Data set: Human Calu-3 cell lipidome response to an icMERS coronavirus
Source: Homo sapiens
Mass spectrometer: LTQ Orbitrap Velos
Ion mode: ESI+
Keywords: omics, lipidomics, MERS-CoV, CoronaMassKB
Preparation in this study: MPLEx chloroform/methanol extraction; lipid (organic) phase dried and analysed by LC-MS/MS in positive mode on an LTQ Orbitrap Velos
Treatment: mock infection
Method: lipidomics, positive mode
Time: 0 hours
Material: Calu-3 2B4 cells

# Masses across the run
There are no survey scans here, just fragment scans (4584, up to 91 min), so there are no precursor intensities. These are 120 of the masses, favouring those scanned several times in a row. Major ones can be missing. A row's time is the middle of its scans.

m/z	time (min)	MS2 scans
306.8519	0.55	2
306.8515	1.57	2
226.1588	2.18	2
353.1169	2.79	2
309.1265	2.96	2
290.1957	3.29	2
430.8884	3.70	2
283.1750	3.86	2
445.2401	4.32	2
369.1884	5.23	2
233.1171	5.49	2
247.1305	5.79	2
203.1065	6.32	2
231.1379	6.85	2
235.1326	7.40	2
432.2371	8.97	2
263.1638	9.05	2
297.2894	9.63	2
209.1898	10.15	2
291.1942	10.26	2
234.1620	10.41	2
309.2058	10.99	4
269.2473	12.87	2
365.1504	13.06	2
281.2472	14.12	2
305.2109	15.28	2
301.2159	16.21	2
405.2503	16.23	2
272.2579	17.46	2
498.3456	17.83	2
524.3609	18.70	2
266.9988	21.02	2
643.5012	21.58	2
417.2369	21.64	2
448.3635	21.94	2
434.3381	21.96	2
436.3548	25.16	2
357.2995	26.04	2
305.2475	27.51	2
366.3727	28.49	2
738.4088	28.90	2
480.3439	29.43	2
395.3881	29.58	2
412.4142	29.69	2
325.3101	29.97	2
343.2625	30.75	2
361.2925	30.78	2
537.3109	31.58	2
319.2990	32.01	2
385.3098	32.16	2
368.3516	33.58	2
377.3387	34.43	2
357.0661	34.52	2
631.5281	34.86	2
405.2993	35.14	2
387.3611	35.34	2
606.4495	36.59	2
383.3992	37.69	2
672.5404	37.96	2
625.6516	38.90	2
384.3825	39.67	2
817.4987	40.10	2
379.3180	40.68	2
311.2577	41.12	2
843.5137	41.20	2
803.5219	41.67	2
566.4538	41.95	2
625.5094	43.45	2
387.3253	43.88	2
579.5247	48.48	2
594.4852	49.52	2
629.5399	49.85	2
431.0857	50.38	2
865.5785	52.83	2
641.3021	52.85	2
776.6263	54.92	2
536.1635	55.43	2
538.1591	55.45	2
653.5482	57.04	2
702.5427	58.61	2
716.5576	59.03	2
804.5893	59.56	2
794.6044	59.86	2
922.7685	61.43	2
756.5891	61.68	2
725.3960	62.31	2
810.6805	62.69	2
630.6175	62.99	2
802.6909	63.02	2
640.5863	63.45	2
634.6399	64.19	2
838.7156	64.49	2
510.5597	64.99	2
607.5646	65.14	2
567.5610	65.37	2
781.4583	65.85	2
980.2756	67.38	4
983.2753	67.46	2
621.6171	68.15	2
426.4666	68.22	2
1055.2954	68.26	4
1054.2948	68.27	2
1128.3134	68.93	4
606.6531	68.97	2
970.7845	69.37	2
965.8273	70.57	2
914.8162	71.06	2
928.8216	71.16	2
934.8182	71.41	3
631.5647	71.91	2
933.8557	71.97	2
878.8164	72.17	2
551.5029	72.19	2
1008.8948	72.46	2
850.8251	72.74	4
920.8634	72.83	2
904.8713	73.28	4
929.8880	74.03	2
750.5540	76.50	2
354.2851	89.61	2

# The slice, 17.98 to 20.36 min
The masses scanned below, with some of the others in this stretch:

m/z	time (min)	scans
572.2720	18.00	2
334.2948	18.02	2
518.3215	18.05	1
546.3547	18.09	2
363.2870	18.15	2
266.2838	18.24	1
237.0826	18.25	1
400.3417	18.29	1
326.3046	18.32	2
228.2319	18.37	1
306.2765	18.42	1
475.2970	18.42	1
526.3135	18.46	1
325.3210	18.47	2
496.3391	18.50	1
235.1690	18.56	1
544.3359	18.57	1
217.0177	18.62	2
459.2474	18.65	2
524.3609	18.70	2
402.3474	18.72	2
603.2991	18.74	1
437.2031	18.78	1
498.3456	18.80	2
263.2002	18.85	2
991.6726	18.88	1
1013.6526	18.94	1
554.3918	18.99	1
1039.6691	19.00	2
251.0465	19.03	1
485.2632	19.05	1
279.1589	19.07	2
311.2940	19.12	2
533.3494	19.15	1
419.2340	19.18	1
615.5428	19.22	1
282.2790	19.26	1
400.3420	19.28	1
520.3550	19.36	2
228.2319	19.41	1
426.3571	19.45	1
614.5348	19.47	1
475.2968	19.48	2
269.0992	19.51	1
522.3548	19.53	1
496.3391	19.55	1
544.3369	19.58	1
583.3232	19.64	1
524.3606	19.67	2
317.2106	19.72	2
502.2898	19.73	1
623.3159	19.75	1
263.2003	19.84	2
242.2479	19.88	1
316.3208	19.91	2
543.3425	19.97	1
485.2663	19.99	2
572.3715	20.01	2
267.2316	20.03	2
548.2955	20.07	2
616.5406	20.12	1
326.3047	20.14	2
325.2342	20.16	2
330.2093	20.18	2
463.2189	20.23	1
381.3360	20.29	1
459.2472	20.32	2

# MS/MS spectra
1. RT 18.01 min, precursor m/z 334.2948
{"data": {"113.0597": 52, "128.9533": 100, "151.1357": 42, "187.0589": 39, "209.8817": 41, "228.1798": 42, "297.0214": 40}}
Ion formula probably C18H40NO4+.

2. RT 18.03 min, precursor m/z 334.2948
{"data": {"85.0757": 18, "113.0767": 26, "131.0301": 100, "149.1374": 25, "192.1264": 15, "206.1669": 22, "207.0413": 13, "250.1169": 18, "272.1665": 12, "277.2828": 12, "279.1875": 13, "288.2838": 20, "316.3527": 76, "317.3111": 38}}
Small ions: 85.0757 C4H9N2+. No confident formula. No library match.

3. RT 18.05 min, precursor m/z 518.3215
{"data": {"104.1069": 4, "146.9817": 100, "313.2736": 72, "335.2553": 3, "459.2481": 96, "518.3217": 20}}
Mass differences fit C3H9N to 459.2481. A weak lead: LPC 16:0, C24H50NO7P, [M+Na]+.

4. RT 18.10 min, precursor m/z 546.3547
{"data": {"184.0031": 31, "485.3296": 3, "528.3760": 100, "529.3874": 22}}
Ion formula C28H53NO7P+; adduct and structure open. This scan alone may not settle the call. Some main peaks are unassigned, so the spectrum may be mixed.

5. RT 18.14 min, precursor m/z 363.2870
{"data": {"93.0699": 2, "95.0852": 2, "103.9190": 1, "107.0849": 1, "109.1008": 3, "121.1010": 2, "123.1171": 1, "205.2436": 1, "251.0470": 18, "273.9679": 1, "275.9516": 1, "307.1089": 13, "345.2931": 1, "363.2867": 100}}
Small ions: 123.1171 C9H15+, 121.1010 C9H13+, 109.1008 C8H13+, 95.0852 C7H11+, 93.0699 C7H9+. No confident formula. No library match.

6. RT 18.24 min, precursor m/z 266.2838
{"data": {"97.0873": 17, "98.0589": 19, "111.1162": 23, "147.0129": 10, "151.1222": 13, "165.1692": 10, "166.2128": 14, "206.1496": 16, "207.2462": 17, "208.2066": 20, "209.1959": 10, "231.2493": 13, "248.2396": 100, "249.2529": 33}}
Peaks explained: 208.2066 C14H26N+, 111.1162 C8H15+. Ion formula probably C18H36N+. Some main peaks are unassigned, so the spectrum may be mixed.

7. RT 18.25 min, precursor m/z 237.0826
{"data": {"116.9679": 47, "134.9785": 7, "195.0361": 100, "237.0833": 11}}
Likely inorganic or metal-containing ion.

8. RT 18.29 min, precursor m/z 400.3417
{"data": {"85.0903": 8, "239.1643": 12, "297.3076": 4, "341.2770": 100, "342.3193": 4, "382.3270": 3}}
Ion formula probably C23H46NO4+. Some main peaks are unassigned, so the spectrum may be mixed.

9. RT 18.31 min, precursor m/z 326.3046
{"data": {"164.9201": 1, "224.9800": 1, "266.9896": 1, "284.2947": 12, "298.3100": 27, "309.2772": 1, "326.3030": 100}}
Mass differences fit CO to 298.3100, C2H2O to 284.2947. Tentative formulas, best first: C20H40NO2+ 0.87. Top candidate: [M+H]+ of C20H39NO2. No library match.

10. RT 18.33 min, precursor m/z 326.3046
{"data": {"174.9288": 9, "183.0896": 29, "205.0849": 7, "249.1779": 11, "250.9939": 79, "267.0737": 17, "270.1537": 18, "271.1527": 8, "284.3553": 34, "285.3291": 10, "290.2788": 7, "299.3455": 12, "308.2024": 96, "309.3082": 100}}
Ion formula probably C20H40NO2+. Some main peaks are unassigned, so the spectrum may be mixed.

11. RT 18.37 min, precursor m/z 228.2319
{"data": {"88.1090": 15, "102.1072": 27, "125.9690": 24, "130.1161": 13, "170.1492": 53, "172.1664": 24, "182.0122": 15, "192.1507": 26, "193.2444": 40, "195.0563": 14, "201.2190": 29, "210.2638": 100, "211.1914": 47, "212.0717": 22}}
Ion formula probably C14H30NO+. This scan alone may not settle the call. Some main peaks are unassigned, so the spectrum may be mixed.

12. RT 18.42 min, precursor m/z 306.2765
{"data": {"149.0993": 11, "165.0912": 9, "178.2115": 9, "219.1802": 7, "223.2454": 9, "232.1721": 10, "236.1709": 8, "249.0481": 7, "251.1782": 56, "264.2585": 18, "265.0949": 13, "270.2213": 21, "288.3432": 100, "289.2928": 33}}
Ion formula probably C18H37NNaO+. This ion alone may not settle the call. Some main peaks are unassigned, so the spectrum may be mixed.

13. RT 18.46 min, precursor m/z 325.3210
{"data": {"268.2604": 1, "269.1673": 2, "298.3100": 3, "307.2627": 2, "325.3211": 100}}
Mass differences fit HCN to 298.3100. Ion formula probably C20H41N2O+.

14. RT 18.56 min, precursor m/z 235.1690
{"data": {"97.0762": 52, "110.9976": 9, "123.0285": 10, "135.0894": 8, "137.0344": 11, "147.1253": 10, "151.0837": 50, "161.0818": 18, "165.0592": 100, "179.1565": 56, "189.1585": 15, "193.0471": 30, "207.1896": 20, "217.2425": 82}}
Ion formula C15H23O2+; adduct and structure open. This scan alone may not settle the call. Some main peaks are unassigned, so the spectrum may be mixed.

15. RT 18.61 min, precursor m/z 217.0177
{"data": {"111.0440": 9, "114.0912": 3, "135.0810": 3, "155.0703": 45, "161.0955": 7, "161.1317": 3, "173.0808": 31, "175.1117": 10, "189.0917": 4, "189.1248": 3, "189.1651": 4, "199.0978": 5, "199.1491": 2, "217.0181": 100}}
Small ions: 111.0440 C6H7O2+. No confident formula. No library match.

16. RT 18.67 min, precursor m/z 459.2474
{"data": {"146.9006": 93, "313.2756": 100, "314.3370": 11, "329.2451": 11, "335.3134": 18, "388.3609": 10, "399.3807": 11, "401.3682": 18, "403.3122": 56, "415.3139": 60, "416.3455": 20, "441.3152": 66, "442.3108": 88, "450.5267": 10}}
Ion formula probably C21H41NaO7P+. This scan alone may not settle the call.

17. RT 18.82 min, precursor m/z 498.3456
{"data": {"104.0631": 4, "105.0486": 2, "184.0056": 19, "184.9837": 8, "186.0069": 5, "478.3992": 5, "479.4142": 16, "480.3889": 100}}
Ion formula probably C24H51NO7P+. What was isolated is the M+2 isotope of that ion.

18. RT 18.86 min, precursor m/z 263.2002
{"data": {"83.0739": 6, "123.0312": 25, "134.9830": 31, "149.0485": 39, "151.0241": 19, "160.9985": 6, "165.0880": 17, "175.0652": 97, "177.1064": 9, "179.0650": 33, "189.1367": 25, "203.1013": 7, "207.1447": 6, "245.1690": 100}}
Ion formula C17H27O2+; adduct and structure open. This scan alone may not settle the call. Some main peaks are unassigned, so the spectrum may be mixed.

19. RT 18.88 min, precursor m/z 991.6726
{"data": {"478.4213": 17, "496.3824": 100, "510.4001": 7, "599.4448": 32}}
Ion formula C48H101N2O14P2+; adduct and structure open. This scan alone may not settle the call.

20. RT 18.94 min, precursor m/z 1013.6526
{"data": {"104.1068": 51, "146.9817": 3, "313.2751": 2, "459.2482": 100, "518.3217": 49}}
Ion formula C48H100N2NaO14P2+; adduct and structure open. Likely class: Glycerophospholipids.

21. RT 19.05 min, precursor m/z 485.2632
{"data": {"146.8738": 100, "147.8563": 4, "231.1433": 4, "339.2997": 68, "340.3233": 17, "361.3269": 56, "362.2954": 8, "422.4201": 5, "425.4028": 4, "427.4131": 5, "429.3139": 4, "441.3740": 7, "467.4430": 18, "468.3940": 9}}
Ion formula C23H43NaO7P+; adduct and structure open. This scan alone may not settle the call. Some main peaks are unassigned, so the spectrum may be mixed.

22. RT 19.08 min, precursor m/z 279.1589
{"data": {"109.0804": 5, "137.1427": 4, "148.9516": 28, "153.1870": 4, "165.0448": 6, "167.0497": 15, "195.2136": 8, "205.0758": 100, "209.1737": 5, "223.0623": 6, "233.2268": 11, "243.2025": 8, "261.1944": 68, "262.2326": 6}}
Ion formula C16H23O4+; adduct and structure open. This scan alone may not settle the call. Some main peaks are unassigned, so the spectrum may be mixed.

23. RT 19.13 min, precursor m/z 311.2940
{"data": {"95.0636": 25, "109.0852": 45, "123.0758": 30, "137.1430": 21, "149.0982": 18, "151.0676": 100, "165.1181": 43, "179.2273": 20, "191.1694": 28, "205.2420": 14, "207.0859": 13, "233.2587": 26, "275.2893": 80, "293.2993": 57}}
Ion formula probably C20H39O2+. Some main peaks are unassigned, so the spectrum may be mixed.

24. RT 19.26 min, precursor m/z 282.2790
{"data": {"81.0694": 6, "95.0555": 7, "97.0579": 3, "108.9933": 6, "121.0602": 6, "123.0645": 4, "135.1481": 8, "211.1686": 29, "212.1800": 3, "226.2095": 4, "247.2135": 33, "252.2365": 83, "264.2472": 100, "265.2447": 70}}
Ion formula probably C18H36NO+. Some main peaks are unassigned, so the spectrum may be mixed.

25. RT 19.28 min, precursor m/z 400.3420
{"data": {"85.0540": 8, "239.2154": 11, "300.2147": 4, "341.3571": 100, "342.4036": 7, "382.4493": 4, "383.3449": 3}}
Ion formula probably C23H46NO4+. Some main peaks are unassigned, so the spectrum may be mixed.

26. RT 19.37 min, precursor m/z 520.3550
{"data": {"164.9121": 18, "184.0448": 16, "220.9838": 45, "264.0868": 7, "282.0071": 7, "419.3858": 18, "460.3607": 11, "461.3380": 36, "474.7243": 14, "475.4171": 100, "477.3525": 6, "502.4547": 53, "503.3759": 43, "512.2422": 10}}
Ion formula probably C30H51NO4P+. This scan alone may not settle the call. Some main peaks are unassigned, so the spectrum may be mixed.

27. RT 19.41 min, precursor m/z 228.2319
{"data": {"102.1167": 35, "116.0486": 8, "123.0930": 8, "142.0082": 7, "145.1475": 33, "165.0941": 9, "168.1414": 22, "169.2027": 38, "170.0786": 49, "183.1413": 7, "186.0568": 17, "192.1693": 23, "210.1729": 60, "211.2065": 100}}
Mass differences fit NH3 to 211.2065. Ion formula probably C14H30NO+. Some main peaks are unassigned, so the spectrum may be mixed.

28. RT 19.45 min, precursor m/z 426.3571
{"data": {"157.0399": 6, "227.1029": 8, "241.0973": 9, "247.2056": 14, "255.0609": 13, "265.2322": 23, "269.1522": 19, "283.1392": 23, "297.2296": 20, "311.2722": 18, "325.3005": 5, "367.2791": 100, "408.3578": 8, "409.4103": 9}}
Ion formula probably C25H48NO4+. Some main peaks are unassigned, so the spectrum may be mixed.

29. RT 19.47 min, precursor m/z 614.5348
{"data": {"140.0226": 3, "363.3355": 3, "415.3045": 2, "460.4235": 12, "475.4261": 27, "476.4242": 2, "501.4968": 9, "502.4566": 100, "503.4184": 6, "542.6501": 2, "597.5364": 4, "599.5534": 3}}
Ion formula probably C36H72NO6+. This scan alone may not settle the call.

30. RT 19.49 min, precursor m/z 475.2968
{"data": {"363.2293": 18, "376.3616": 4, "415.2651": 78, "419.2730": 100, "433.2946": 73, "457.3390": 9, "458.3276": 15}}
Ion formula C28H44O4P+; adduct and structure open. This scan alone may not settle the call. Some main peaks are unassigned, so the spectrum may be mixed.

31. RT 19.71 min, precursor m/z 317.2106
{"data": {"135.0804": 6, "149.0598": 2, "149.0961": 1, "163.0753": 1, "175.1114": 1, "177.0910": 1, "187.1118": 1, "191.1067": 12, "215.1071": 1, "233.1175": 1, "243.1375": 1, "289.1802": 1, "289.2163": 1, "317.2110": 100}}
Ion formula C20H29O3+; adduct and structure open.

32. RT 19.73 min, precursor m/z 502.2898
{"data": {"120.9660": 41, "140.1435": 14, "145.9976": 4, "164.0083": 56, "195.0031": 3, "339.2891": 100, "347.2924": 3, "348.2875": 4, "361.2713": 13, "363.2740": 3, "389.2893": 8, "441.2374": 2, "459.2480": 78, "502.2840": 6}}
Level 3: C23H46NO7P | [M+Na]+ | LPE 18:1 or isomer. (lysophosphatidylethanolamine)

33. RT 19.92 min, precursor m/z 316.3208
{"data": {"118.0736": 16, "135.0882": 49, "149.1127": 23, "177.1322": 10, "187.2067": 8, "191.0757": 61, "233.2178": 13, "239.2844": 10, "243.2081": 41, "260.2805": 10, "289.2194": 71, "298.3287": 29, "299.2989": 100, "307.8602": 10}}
Ion formula probably C19H42NO2+. Some main peaks are unassigned, so the spectrum may be mixed.

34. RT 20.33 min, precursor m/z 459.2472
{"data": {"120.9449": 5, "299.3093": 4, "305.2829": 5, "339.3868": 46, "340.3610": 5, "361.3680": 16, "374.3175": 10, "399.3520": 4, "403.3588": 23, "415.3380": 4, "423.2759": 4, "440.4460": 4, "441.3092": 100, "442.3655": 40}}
Ion formula C21H41NaO7P+; adduct and structure open. This scan alone may not settle the call. Some main peaks are unassigned, so the spectrum may be mixed.

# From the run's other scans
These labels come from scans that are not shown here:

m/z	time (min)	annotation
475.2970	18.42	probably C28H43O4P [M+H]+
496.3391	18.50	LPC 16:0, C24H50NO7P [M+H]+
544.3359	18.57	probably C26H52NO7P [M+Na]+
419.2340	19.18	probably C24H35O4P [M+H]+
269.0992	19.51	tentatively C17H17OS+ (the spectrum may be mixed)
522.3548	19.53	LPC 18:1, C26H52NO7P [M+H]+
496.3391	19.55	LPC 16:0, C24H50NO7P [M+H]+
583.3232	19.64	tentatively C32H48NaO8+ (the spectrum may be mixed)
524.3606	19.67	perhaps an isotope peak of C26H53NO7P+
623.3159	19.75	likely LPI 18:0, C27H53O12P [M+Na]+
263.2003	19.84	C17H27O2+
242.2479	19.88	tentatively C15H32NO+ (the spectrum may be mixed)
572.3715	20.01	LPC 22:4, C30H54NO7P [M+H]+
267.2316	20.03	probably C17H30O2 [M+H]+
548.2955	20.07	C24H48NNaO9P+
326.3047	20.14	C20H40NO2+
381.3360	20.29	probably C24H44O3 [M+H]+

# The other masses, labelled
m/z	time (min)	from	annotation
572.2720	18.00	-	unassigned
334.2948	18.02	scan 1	tentatively C18H40NO4+
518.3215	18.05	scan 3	tentatively LPC 16:0, C24H50NO7P [M+Na]+
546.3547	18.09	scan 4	probably C28H53NO7P+ (the spectrum may be mixed)
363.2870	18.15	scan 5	unassigned
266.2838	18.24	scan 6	tentatively C18H36N+ (the spectrum may be mixed)
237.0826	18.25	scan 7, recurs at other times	probably an inorganic or metal-containing ion (perhaps background, or a peak's tail)
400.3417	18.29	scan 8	tentatively C23H46NO4+ (the spectrum may be mixed)
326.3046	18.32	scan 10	tentatively C20H40NO2+ (the spectrum may be mixed)
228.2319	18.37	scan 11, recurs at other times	tentatively C14H30NO+ (the spectrum may be mixed) (perhaps background, or a peak's tail)
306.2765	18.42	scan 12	tentatively C18H37NNaO+ (the spectrum may be mixed)
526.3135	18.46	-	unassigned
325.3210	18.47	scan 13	tentatively C20H41N2O+
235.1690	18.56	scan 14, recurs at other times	probably C15H23O2+ (the spectrum may be mixed) (perhaps background, or a peak's tail)
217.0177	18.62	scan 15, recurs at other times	unassigned (perhaps background, or a peak's tail)
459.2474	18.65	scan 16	tentatively C21H41NaO7P+
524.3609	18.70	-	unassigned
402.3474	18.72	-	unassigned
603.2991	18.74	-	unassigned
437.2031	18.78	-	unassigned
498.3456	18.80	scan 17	perhaps an isotope peak of C24H51NO7P+
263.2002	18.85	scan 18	probably C17H27O2+ (the spectrum may be mixed)
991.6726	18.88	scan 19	probably C48H101N2O14P2+
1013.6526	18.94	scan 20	C48H100N2NaO14P2+
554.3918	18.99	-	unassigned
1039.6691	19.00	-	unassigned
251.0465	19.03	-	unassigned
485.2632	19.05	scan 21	probably C23H43NaO7P+ (the spectrum may be mixed)
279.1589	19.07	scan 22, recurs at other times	probably C16H23O4+ (the spectrum may be mixed) (perhaps background, or a peak's tail)
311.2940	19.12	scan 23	tentatively C20H39O2+ (the spectrum may be mixed)
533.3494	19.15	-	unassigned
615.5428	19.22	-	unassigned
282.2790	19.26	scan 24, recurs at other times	tentatively C18H36NO+ (the spectrum may be mixed) (perhaps background, or a peak's tail)
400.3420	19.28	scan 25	tentatively C23H46NO4+ (the spectrum may be mixed)
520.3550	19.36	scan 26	tentatively C30H51NO4P+ (the spectrum may be mixed)
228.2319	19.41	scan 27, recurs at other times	tentatively C14H30NO+ (the spectrum may be mixed) (perhaps background, or a peak's tail)
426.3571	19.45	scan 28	tentatively C25H48NO4+ (the spectrum may be mixed)
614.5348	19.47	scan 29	tentatively C36H72NO6+
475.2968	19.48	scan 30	probably C28H44O4P+ (the spectrum may be mixed)
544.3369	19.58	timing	probably [M+Na]+ of the molecule that gives 522.3548 (LPC 18:1)
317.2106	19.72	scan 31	C20H29O3+
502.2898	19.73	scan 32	tentatively LPE 18:1 or an isomer, C23H46NO7P [M+Na]+
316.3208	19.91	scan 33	tentatively C19H42NO2+ (the spectrum may be mixed)
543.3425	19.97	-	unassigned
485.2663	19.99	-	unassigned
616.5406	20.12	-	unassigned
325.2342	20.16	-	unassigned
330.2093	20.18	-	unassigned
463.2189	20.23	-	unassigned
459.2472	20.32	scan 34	probably C21H41NaO7P+ (the spectrum may be mixed)

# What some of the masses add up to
- At 19.53 min, 2 masses probably come from one molecule, LPC 18:1 (C26H52NO7P): 522.3548 [M+H]+ and 544.3369 [M+Na]+.